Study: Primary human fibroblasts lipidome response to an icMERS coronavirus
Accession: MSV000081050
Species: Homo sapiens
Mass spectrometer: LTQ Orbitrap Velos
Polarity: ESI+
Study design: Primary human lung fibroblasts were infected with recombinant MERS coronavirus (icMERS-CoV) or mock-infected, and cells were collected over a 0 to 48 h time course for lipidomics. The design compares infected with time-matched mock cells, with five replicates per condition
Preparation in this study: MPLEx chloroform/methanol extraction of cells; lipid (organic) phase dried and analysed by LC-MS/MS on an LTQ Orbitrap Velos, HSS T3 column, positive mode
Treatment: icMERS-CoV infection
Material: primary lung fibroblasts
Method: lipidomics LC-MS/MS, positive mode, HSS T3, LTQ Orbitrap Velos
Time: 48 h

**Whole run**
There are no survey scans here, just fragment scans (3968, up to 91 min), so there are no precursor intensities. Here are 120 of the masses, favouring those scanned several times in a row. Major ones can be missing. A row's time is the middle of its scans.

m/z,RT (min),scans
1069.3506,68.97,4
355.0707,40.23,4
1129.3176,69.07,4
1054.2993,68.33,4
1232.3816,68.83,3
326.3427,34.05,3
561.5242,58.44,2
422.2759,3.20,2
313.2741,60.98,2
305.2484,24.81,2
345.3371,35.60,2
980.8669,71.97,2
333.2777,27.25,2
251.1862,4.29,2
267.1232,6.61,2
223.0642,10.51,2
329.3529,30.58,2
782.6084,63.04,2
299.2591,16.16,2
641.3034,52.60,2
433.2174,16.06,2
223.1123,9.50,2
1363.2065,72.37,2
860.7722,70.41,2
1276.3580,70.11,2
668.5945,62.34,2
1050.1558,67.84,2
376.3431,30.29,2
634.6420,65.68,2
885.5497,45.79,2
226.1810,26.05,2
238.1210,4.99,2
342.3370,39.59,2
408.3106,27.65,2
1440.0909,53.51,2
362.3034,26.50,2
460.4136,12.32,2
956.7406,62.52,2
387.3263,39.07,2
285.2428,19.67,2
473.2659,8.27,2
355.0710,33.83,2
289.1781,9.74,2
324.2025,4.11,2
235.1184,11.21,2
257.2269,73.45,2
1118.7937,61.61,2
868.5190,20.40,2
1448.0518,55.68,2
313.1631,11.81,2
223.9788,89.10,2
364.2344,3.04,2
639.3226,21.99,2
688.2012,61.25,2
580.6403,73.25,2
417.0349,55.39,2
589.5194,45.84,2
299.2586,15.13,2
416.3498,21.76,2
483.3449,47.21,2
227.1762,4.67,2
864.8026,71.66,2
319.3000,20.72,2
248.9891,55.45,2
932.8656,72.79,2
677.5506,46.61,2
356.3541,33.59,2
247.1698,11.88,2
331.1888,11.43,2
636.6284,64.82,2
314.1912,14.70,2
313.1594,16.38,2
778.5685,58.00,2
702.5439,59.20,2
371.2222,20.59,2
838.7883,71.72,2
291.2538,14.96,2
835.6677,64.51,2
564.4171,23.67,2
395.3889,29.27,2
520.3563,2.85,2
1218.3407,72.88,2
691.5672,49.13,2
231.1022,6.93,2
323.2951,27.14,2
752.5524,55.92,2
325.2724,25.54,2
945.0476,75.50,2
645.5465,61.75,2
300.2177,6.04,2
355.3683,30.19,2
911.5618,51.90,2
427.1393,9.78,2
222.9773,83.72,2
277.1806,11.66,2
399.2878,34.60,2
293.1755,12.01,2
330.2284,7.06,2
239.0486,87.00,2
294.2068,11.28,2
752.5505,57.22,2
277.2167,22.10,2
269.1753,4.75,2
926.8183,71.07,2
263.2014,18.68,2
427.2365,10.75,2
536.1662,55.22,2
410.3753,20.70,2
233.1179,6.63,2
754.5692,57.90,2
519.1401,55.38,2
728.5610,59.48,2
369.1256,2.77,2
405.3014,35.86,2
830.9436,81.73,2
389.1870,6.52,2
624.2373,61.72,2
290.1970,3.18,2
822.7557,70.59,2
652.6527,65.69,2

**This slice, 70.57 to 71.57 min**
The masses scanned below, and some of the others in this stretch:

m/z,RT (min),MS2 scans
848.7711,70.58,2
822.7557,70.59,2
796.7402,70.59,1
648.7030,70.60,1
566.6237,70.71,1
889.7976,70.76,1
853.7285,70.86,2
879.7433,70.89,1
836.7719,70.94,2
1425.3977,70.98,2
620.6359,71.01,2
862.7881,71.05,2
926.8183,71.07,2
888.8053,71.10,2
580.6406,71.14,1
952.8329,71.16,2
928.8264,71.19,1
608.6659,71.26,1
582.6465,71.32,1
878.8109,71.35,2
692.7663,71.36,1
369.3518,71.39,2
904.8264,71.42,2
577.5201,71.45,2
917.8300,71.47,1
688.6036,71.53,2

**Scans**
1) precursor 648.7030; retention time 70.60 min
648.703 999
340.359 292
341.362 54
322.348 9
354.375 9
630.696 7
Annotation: Tentatively N-docosyldocosanamide, CCCCCCCCCCCCCCCCCCCCCCNC(=O)CCCCCCCCCCCCCCCCCCCCC or a related isomer (C44H89NO, [M+H]+).
Annotated peaks: 340.359 C22H46NO+; 648.703 precursor

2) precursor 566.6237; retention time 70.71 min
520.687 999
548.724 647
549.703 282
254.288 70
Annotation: Likely inorganic or metal-containing ion.

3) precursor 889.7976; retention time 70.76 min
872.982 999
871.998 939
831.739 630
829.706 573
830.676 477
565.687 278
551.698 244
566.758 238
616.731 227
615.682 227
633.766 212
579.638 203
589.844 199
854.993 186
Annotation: Ion formula probably C55H105N2O6+. Another ion of the same compound would help confirm this.

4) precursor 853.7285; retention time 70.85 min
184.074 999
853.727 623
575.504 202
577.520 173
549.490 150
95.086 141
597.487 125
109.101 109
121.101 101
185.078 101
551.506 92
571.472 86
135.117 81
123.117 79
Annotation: Low-mass fragments fit 135.117 C10H15+, 123.117 C9H15+, 121.101 C9H13+, 109.101 C8H13+, 95.086 C7H11+.

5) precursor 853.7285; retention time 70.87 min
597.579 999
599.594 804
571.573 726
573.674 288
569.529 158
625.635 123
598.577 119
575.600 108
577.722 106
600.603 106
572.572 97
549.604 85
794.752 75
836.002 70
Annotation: Ion formula probably C53H98NaO6+. A better scan would help confirm this.

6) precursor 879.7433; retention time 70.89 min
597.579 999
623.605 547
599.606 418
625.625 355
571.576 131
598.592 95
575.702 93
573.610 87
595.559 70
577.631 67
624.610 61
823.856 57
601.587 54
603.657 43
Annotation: Ion formula C55H100NaO6+; adduct and structure open. A better scan would help confirm this.

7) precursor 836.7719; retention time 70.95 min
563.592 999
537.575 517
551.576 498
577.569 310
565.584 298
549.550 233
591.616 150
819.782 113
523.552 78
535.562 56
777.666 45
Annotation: Ion formula probably C52H102NO6+.

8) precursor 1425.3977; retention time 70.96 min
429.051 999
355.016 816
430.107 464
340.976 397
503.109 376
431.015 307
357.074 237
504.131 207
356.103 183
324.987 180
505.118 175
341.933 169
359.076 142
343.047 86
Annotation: Likely siloxane background ion. A better scan would help confirm this.

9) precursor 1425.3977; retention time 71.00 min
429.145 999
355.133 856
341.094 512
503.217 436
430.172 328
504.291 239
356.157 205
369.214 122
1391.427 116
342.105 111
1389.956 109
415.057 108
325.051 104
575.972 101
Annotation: Likely siloxane background ion. A better scan would help confirm this.

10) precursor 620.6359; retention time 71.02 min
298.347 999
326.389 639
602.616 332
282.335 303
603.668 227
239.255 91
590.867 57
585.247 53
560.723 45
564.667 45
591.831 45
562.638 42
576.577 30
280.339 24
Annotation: Ion formula probably C41H82NO2+.

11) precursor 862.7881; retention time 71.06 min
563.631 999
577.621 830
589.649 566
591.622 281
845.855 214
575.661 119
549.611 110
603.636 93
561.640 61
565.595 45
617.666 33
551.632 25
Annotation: Ion formula probably C54H104NO6+. A better scan would help confirm this.

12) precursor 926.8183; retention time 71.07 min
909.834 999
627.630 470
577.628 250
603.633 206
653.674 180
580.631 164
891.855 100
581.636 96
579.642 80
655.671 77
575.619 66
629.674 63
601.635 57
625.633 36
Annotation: Ion formula probably C59H108NO6+.

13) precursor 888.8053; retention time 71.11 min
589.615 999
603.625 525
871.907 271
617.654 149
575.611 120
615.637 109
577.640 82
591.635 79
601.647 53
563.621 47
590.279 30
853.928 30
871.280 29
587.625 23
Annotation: Ion formula probably C56H106NO6+.
Annotated peaks: 575.611 C40H79O+

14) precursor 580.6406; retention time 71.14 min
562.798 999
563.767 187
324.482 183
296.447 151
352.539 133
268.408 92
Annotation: Likely inorganic or metal-containing ion. A better scan would help confirm this.

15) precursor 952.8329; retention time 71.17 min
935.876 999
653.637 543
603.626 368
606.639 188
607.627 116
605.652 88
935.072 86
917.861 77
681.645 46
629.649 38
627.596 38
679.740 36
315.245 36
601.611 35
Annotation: Ion formula C61H110NO6+; adduct and structure open. A better scan would help confirm this.

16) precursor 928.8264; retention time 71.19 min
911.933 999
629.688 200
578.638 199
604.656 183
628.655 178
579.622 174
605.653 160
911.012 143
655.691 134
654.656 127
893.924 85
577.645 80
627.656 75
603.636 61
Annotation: Ion formula probably C59H108NO6+. The selected precursor is its M+2 isotope peak.

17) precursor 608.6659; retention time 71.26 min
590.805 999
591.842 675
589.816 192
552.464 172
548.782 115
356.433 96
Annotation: Likely inorganic or metal-containing ion.

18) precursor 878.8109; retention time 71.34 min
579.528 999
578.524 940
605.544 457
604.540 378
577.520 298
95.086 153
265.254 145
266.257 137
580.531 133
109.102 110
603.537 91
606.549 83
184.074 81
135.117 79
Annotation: Ion formula probably C55H106NO6+. The selected precursor is its M+2 isotope peak.

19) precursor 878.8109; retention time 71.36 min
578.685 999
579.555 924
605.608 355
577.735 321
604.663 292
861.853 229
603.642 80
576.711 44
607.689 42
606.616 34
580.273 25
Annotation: Ion formula C55H106NO6+; adduct and structure open. The selected precursor is its M+2 isotope peak.

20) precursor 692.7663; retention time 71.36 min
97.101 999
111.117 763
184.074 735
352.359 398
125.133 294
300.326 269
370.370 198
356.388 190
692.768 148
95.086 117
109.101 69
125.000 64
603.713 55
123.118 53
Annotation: Low-mass fragments fit 125.133 C9H17+, 123.118 C9H15+, 111.117 C8H15+, 109.101 C8H13+, 97.101 C7H13+, 95.086 C7H11+.

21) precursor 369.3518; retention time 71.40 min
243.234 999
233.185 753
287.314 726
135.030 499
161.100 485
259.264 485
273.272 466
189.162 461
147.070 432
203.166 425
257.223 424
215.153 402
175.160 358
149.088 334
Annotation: Ion formula C27H45+; adduct and structure open. A better scan would help confirm this. Some main peaks are unassigned, so the spectrum may be mixed.

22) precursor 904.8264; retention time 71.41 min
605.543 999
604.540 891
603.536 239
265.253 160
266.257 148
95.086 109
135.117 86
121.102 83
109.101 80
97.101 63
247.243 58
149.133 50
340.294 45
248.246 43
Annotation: Ion formula C57H108NO6+; adduct and structure open. The selected precursor is its M+2 isotope peak.

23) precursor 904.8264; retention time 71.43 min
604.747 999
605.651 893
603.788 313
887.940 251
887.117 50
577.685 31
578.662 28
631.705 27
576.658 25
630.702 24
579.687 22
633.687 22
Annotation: Ion formula probably C57H108NO6+. The selected precursor is its M+2 isotope peak.

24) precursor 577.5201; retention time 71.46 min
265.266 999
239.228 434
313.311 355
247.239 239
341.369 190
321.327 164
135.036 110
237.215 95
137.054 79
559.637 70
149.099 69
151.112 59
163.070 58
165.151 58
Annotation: Ion formula C37H69O4+; adduct and structure open. A better scan would help confirm this. Some main peaks are unassigned, so the spectrum may be mixed.

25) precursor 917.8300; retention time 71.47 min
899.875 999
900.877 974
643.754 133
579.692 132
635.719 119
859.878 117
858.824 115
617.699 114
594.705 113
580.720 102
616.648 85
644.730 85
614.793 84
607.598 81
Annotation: Ion formula probably C57H109N2O6+. Another ion of the same compound would help confirm this. Some main peaks are unassigned, so the spectrum may be mixed.

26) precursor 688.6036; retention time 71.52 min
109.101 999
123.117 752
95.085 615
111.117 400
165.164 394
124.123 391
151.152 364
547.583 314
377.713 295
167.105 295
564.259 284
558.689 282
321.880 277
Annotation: Ion formula probably C47H78NO2+.
Annotated peaks: 95.085 C7H11+; 109.101 C8H13+; 111.117 C8H15+; 123.117 C9H15+; 165.164 C12H21+

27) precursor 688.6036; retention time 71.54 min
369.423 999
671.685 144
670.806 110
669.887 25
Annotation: Ion formula probably C47H78NO2+. A better scan would help confirm this. Some main peaks are unassigned, so the spectrum may be mixed.

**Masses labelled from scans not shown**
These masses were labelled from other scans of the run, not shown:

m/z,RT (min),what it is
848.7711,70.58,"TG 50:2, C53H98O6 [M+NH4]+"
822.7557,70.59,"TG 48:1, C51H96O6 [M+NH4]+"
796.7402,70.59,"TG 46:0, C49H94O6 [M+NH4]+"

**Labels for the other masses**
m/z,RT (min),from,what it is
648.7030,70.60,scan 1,"tentatively N-docosyldocosanamide or an isomer, C44H89NO [M+H]+"
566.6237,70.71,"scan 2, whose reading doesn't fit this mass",unknown
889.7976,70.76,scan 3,tentatively C55H105N2O6+
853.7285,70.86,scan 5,tentatively C53H98NaO6+
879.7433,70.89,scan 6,probably C55H100NaO6+
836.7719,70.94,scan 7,tentatively C52H102NO6+
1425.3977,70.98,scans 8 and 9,probably a siloxane background ion
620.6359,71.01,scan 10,tentatively C41H82NO2+
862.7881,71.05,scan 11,tentatively C54H104NO6+
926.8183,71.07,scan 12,tentatively C59H108NO6+
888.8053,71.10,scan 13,tentatively C56H106NO6+
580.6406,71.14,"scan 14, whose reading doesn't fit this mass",unknown
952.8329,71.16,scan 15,probably C61H110NO6+
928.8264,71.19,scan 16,perhaps an isotope peak of C59H108NO6+
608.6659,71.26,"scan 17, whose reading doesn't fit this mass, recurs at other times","unknown (perhaps background, or a peak's tail)"
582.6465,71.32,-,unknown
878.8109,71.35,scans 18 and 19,perhaps an isotope peak of C55H106NO6+
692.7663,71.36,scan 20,unknown
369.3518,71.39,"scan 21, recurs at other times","probably C27H45+ (the spectrum may be mixed) (perhaps background, or a peak's tail)"
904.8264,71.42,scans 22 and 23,perhaps an isotope peak of C57H108NO6+
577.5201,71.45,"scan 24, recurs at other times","probably C37H69O4+ (the spectrum may be mixed) (perhaps background, or a peak's tail)"
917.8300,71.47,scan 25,tentatively C57H109N2O6+ (the spectrum may be mixed)
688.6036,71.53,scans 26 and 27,tentatively C47H78NO2+